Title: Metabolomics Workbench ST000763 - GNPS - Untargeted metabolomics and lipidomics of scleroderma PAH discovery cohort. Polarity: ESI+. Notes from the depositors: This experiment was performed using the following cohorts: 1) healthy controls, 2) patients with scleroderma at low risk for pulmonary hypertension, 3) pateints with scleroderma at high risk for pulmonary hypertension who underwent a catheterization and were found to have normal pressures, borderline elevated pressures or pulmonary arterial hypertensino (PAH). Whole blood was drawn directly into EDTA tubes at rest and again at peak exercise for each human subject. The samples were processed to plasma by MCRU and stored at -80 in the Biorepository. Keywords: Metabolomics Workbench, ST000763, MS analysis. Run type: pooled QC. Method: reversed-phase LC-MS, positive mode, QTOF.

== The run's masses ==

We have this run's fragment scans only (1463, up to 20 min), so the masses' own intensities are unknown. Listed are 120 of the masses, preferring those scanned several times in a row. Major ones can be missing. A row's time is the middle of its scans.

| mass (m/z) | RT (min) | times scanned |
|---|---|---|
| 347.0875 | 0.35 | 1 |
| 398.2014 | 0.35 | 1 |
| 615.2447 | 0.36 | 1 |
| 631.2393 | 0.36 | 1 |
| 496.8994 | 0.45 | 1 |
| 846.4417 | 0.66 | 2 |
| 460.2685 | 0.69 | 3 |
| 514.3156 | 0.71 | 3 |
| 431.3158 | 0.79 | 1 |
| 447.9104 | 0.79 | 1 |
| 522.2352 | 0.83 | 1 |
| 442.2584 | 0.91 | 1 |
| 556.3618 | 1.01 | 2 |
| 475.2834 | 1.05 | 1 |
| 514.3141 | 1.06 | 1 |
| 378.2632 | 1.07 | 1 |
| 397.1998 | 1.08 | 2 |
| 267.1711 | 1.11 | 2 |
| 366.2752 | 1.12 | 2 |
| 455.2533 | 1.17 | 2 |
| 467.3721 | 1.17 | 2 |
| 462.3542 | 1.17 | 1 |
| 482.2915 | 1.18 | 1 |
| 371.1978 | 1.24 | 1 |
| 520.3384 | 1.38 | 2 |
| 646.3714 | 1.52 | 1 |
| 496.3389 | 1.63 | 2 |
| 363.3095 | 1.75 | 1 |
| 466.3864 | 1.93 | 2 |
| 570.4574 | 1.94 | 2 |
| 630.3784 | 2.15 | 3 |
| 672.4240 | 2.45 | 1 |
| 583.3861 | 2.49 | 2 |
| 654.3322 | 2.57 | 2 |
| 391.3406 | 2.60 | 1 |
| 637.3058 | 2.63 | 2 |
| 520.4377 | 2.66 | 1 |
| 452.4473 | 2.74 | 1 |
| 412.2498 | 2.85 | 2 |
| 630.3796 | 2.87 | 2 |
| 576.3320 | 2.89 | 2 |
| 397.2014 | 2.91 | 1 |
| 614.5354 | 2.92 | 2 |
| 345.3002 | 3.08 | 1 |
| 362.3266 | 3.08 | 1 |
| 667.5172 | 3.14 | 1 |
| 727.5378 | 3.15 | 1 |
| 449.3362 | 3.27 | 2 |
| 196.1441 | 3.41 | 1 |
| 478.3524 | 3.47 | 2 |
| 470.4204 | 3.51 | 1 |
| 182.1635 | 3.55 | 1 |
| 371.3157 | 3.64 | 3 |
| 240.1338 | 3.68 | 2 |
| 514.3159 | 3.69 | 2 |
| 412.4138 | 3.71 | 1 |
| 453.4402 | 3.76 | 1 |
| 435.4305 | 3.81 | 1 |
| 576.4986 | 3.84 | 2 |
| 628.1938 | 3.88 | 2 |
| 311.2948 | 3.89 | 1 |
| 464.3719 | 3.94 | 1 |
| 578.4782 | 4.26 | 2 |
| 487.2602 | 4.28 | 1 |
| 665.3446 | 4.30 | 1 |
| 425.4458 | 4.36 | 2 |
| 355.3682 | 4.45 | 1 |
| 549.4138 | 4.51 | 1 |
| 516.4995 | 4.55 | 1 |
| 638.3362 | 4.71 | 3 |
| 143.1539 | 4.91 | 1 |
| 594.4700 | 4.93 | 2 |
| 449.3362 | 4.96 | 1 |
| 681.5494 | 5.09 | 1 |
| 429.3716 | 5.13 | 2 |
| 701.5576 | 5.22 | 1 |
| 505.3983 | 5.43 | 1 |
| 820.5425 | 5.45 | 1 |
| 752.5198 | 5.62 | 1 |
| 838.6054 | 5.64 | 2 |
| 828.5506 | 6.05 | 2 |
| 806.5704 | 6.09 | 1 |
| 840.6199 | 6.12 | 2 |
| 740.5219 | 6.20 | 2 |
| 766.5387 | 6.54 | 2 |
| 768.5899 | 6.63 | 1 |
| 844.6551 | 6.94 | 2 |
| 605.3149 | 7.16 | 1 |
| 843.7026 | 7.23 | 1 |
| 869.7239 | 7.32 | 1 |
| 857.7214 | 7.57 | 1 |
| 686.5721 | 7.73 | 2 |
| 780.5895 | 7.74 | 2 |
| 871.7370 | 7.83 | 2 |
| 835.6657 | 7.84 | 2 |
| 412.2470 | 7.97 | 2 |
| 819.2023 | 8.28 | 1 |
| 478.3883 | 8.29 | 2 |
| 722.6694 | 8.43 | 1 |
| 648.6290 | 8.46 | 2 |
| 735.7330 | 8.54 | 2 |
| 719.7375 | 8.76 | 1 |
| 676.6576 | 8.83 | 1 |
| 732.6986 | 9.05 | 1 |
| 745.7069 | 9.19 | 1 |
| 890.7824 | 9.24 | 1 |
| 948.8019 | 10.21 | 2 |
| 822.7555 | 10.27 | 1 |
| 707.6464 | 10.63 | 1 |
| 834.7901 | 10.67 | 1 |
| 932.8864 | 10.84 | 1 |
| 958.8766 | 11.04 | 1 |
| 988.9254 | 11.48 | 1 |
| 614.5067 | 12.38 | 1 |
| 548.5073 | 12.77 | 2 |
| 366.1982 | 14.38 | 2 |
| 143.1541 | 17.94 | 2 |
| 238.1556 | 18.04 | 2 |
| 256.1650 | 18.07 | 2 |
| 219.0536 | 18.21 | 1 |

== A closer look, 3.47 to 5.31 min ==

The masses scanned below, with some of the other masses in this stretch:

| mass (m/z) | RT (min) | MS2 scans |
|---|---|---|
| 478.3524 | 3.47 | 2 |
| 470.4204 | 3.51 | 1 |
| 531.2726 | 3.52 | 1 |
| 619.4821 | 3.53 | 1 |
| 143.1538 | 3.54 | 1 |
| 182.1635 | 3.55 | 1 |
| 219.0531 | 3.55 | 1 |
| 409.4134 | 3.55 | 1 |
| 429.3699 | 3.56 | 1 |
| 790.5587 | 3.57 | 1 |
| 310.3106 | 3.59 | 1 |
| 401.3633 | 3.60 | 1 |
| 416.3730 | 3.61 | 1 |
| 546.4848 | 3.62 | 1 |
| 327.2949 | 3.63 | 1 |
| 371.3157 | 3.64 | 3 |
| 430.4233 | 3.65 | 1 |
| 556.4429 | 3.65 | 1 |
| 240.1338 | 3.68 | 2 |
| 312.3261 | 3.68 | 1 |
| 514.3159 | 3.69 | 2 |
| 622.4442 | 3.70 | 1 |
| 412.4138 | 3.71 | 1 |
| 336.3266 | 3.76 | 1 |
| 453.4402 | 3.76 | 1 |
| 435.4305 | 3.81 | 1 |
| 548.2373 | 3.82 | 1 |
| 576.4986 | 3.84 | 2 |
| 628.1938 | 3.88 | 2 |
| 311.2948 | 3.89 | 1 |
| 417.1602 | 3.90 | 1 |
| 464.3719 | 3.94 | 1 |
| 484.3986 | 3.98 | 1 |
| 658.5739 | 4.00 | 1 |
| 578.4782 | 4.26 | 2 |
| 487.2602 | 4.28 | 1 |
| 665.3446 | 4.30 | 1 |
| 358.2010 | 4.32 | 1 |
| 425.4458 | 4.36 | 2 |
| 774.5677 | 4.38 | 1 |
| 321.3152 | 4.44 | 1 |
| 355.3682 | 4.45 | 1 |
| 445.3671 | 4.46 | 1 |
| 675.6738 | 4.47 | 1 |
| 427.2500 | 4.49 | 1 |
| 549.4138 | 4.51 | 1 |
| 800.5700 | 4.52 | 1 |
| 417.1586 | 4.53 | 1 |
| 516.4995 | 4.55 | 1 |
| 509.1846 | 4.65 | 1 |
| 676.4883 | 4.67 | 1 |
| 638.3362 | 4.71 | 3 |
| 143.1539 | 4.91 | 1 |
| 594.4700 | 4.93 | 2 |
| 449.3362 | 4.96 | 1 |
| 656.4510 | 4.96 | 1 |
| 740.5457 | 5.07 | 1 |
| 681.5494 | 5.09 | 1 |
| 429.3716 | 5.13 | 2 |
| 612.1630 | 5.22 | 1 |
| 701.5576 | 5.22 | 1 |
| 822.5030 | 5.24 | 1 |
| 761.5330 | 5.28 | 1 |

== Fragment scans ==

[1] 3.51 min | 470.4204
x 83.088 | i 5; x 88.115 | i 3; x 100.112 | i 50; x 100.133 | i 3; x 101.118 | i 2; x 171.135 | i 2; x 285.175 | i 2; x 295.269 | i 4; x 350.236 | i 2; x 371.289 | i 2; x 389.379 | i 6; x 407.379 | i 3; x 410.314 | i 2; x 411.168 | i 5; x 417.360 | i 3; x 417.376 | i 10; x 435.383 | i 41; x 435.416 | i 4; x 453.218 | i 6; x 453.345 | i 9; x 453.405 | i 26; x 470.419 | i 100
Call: The ion is C28H56NO4+. This scan alone may not settle the call.
Fragment ions:
  389.379 C27H49O+
  435.383 C28H51O3+
  470.419 C28H56NO4+ (precursor)

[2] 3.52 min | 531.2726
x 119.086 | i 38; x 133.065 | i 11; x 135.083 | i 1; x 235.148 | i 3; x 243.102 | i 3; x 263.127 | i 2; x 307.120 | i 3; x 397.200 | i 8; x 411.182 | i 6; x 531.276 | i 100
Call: Best ion formula, uncertain: C33H39O6+. Another ion of the same compound would help confirm this.
Fragment ions:
  119.086 C9H11+
  133.065 C9H9O+
  235.148 C18H19+
  243.102 C15H15O3+
  263.127 C15H19O4+
  397.200 C24H29O5+
  411.182 C24H27O6+
  531.276 C33H39O6+ (precursor)

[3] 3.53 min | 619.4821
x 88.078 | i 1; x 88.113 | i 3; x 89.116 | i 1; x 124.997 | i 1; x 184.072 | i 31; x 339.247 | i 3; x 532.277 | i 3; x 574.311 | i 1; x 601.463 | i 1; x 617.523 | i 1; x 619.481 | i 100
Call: sphingomyelin; SM 28:1;O2; C33H67N2O6P; [M+H]+.
Fragment ions:
  184.072 C5H15NO4P+
  619.481 C33H68N2O6P+ (precursor)

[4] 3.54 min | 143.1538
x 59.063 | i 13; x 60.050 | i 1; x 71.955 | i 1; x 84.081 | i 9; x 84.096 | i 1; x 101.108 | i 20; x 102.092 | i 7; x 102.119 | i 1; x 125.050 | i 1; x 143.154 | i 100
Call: Ion C8H19N2+, likely [M+H]+ of C8H18N2; structure open. Likely class: Organonitrogen compounds.
Candidates for C8H18N2 [M+H]+, with the chance of each:
  N,N'-di(propan-2-yl)ethene-1,2-diamine, CC(C)NC=CNC(C)C (0.06)
  N,N'-di(propan-2-yl)ethanimidamide, CC(=NC(C)C)NC(C)C (0.06)
  other (0.88)
Fragment ions:
  84.081 C5H10N+
  101.108 C5H13N2+
  143.154 C8H19N2+ (precursor)

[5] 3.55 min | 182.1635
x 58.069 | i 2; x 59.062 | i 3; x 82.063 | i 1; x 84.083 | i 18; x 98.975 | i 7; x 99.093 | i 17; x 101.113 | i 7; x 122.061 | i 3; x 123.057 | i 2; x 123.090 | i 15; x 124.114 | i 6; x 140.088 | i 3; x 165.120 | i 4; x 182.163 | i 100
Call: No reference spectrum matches. Formula: undetermined. Precursor loses C3H9N to 123.090.

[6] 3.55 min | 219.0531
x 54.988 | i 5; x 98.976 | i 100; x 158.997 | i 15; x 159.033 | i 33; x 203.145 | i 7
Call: Likely metal adduct ion.

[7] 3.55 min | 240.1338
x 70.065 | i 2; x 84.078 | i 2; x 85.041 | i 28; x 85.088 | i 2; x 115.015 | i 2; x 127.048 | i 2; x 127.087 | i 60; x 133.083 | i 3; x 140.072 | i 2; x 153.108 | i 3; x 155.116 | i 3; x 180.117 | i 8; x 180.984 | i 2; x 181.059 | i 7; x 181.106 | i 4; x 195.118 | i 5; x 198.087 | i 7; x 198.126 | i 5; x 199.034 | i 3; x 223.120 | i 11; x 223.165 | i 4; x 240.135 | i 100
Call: Ion C11H18N3O3+, likely [M+H]+ of C11H17N3O3; structure open. This scan alone may not settle the call.
Fragment ions:
  85.041 C3H5N2O+
  127.087 C6H11N2O+
  198.087 C8H12N3O3+
  240.135 C11H18N3O3+ (precursor)

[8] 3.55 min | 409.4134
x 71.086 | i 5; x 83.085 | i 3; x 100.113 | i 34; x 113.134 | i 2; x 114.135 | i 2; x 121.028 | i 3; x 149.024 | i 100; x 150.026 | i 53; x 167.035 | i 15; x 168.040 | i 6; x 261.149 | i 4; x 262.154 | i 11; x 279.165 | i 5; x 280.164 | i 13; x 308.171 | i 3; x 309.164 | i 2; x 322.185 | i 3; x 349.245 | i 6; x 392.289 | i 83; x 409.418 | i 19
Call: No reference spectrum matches. Formula: undetermined. Low-mass fragments fit 100.113 C6H14N+, 71.086 C5H11+.

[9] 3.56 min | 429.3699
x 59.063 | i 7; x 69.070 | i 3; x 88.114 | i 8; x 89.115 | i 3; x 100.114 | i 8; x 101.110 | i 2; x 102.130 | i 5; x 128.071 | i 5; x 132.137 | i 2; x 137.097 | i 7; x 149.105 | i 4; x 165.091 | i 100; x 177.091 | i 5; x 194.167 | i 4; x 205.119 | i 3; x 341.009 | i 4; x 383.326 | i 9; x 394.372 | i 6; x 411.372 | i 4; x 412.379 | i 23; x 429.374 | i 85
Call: The ion is C29H49O2+. This scan alone may not settle the call.
Fragment ions:
  165.091 C10H13O2+
  177.091 C11H13O2+
  429.374 C29H49O2+ (precursor)

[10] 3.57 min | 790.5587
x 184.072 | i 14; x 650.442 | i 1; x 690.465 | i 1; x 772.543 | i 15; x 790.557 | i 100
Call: Best ion formula, uncertain: C42H81NO10P+.

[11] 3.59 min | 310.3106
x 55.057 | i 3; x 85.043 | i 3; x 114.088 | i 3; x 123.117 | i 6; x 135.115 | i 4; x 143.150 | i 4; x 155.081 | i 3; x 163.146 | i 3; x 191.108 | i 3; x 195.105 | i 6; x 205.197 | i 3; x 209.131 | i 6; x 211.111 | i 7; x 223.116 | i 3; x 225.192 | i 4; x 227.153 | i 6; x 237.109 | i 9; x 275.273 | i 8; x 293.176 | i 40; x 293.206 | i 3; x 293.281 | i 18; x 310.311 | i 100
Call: Best ion formula, uncertain: C20H40NO+.

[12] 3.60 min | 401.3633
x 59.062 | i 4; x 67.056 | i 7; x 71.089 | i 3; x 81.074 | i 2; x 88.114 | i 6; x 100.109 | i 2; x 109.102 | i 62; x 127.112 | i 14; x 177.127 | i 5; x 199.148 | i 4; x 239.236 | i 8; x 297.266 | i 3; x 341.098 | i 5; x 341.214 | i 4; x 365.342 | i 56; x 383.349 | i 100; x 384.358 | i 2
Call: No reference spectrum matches. Formula: undetermined. Precursor loses 2 H2O to 365.342. Low-mass fragments fit 109.102 C8H13+.

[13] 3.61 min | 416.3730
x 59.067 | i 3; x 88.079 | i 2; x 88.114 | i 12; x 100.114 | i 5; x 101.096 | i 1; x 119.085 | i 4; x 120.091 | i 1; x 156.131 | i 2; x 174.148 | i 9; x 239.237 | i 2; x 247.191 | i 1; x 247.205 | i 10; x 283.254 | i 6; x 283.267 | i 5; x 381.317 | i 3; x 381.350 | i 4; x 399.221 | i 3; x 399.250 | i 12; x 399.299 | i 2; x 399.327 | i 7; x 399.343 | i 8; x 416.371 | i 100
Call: Best ion formula, uncertain: C24H50NO4+.

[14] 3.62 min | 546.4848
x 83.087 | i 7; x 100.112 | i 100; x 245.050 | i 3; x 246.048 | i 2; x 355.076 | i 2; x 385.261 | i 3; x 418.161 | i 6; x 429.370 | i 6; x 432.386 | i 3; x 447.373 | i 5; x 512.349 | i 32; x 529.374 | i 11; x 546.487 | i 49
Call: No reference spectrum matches. Formula: undetermined. Low-mass fragments fit 100.112 C6H14N+, 83.087 C6H11+.

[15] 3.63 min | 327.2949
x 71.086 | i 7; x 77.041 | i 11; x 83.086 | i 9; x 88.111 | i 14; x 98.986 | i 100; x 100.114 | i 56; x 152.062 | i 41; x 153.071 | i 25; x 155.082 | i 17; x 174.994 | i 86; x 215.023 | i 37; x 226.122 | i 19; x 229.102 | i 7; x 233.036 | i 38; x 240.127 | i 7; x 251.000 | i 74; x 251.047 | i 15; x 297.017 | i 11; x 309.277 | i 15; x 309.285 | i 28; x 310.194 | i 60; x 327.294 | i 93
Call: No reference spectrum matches. Formula: undetermined. Precursor loses H2O to 309.285. Low-mass fragments fit 88.111 C5H14N+, 83.086 C6H11+, 71.086 C5H11+.

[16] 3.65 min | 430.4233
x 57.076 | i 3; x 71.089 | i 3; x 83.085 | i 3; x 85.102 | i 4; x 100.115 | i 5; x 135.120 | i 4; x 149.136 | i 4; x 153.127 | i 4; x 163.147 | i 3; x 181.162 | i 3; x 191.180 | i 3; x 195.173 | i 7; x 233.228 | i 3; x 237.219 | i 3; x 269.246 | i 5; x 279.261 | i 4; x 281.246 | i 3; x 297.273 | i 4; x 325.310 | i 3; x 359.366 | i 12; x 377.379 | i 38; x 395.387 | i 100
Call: Ion C26H56NO3+, likely [M+NH4]+ of C26H52O3; structure open. Likely class: Fatty Acyls.
Candidates for C26H52O3 [M+NH4]+, with the chance of each:
  16-hydroxyhexacosanoic acid, CCCCCCCCCCC(O)CCCCCCCCCCCCCCC(=O)O (0.05)
  17-hydroxyhexacosanoic acid, CCCCCCCCCC(O)CCCCCCCCCCCCCCCC(=O)O (0.04)
  15-hydroxyhexacosanoic acid, CCCCCCCCCCCC(O)CCCCCCCCCCCCCC(=O)O (0.04)
  14-hydroxyhexacosanoic acid, CCCCCCCCCCCCC(O)CCCCCCCCCCCCC(=O)O (0.04)
  20-hydroxyhexacosanoic acid, CCCCCCC(O)CCCCCCCCCCCCCCCCCCC(=O)O (0.04)
  other (0.79)
Fragment ions:
  195.173 C13H23O+
  359.366 C26H47+
  377.379 C26H49O+
  395.387 C26H51O2+

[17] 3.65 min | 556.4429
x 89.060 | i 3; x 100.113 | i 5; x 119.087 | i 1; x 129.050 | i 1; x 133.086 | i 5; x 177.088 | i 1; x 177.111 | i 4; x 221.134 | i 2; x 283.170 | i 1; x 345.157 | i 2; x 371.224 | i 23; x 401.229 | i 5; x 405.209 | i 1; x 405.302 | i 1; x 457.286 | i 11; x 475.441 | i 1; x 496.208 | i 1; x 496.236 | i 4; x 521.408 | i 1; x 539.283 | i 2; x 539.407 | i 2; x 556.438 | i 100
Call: Best ion formula, uncertain: C28H62NO9+. This scan alone may not settle the call.

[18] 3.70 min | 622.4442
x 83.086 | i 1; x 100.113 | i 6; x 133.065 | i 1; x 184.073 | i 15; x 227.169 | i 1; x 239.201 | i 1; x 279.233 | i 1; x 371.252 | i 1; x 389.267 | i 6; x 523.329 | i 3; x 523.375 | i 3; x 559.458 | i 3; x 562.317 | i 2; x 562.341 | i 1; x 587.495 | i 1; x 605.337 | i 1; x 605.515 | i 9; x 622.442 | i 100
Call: Fragments are those of a phosphatidylcholine. Mass fits PC 24:0, C32H64NO8P, as [M+H]+.
Fragment ions:
  83.086 C6H11+
  100.113 C6H14N+
  133.065 C9H9O+
  184.073 C5H15NO4P+
  239.201 C15H27O2+
  279.233 C18H31O2+
  523.375 C27H56O7P+
  622.442 C32H65NO8P+ (precursor)

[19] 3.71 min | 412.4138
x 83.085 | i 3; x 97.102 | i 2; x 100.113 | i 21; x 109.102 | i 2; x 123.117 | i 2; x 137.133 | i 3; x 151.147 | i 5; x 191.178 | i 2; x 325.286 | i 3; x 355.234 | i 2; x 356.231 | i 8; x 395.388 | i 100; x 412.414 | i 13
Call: The ion is C26H54NO2+.
Candidates for C26H53NO2 [M+H]+, with the chance of each:
  N-(1-hydroxyhexan-2-yl)icosanamide, CCCCCCCCCCCCCCCCCCCC(=O)NC(CO)CCCC (0.11)
  2-aminoethyl tetracosanoate, CCCCCCCCCCCCCCCCCCCCCCCC(=O)OCCN (0.04)
  CCCCCCCCCCCCCCCCCCCC(=O)NCCCCCCO (in silico) (0.04)
  other (0.81)
Fragment ions:
  100.113 C6H14N+
  151.147 C11H19+
  395.388 C26H51O2+
  412.414 C26H54NO2+ (precursor)

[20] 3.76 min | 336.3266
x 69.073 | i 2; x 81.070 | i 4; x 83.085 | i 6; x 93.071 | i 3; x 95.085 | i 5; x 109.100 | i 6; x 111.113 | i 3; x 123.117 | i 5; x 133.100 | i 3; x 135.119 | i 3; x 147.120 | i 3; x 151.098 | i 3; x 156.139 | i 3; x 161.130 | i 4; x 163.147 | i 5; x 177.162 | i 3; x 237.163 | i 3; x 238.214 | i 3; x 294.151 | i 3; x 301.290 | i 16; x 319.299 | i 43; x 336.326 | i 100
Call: The ion is C22H42NO+.
Fragment ions:
  81.070 C6H9+
  83.085 C6H11+
  95.085 C7H11+
  123.117 C9H15+
  156.139 C9H18NO+
  163.147 C12H19+
  301.290 C22H37+
  319.299 C22H39O+
  336.326 C22H42NO+ (precursor)

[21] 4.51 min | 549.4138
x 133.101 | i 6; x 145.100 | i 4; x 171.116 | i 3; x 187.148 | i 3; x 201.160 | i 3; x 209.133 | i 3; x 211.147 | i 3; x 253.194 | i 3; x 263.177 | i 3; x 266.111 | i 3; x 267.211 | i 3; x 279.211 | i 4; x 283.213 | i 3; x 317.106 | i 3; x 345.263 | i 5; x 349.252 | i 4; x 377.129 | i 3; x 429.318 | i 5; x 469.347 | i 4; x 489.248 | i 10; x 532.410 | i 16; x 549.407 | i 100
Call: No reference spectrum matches. Formula: undetermined. Low-mass fragments fit 133.101 C10H13+.

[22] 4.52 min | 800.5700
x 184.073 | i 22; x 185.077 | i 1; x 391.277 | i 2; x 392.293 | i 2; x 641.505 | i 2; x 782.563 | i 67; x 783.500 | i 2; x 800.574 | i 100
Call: Best ion formula, uncertain: C44H81NO9P+. What was isolated is the M+2 isotope of that ion.

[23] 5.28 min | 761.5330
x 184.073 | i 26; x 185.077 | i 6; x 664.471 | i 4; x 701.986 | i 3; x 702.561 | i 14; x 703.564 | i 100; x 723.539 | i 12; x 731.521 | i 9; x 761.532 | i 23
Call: Best ion formula, uncertain: C46H74NaO7+. Another ion of the same compound would help confirm this. Some main peaks are unassigned, so the spectrum may be mixed.

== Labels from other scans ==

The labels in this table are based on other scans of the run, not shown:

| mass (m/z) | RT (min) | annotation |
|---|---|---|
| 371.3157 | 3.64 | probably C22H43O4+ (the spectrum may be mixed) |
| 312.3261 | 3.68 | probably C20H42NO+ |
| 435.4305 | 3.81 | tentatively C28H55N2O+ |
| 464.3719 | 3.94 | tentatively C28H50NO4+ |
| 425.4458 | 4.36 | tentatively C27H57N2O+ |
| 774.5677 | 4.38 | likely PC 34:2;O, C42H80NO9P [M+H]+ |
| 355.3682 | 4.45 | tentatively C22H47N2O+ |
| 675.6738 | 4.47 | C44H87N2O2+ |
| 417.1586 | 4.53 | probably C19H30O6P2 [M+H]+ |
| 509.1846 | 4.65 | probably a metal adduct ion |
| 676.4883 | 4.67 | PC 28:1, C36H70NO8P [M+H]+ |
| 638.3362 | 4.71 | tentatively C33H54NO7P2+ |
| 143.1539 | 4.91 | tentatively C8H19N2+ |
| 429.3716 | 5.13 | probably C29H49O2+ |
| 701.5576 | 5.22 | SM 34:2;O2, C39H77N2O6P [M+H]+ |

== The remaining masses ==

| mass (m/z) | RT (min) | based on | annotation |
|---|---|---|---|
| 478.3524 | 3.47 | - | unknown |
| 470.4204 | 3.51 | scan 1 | probably C28H56NO4+ |
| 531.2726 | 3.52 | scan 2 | tentatively C33H39O6+ |
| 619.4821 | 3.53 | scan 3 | SM 28:1;O2, C33H67N2O6P [M+H]+ |
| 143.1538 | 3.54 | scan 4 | probably C8H18N2 [M+H]+ |
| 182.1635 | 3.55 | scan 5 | unknown |
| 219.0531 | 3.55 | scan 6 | probably a metal adduct ion |
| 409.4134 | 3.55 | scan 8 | unknown |
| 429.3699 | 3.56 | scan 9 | probably C29H49O2+ |
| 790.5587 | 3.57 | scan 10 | tentatively C42H81NO10P+ |
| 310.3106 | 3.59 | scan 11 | tentatively C20H40NO+ |
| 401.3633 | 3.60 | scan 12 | unknown |
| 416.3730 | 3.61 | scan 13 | tentatively C24H50NO4+ |
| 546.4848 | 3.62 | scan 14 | unknown |
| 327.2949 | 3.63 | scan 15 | unknown |
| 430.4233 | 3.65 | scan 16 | probably C26H52O3 [M+NH4]+ |
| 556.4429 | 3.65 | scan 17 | tentatively C28H62NO9+ |
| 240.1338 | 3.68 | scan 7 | probably C11H17N3O3 [M+H]+ |
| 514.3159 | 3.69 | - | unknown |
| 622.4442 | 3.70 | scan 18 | PC 24:0, C32H64NO8P [M+H]+ |
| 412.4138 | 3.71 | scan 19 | C26H54NO2+ |
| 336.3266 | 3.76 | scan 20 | C22H42NO+ |
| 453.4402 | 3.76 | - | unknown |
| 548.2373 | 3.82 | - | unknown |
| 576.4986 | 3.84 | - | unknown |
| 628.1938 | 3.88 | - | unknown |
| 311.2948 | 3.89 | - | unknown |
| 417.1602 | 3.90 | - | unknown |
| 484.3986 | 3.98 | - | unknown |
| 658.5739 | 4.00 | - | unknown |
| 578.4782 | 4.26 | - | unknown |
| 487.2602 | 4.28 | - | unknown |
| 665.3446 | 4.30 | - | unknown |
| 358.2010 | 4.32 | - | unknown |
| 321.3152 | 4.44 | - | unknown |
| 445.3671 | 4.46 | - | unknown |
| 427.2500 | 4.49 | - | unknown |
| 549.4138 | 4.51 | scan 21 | unknown |
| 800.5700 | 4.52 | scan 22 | perhaps an isotope peak of C44H81NO9P+ |
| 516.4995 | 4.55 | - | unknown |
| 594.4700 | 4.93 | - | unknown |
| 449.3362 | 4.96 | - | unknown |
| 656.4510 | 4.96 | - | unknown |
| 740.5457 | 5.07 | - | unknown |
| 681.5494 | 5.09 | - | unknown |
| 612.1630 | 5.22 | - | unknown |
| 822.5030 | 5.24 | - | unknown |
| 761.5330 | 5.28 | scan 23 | tentatively C46H74NaO7+ (the spectrum may be mixed) |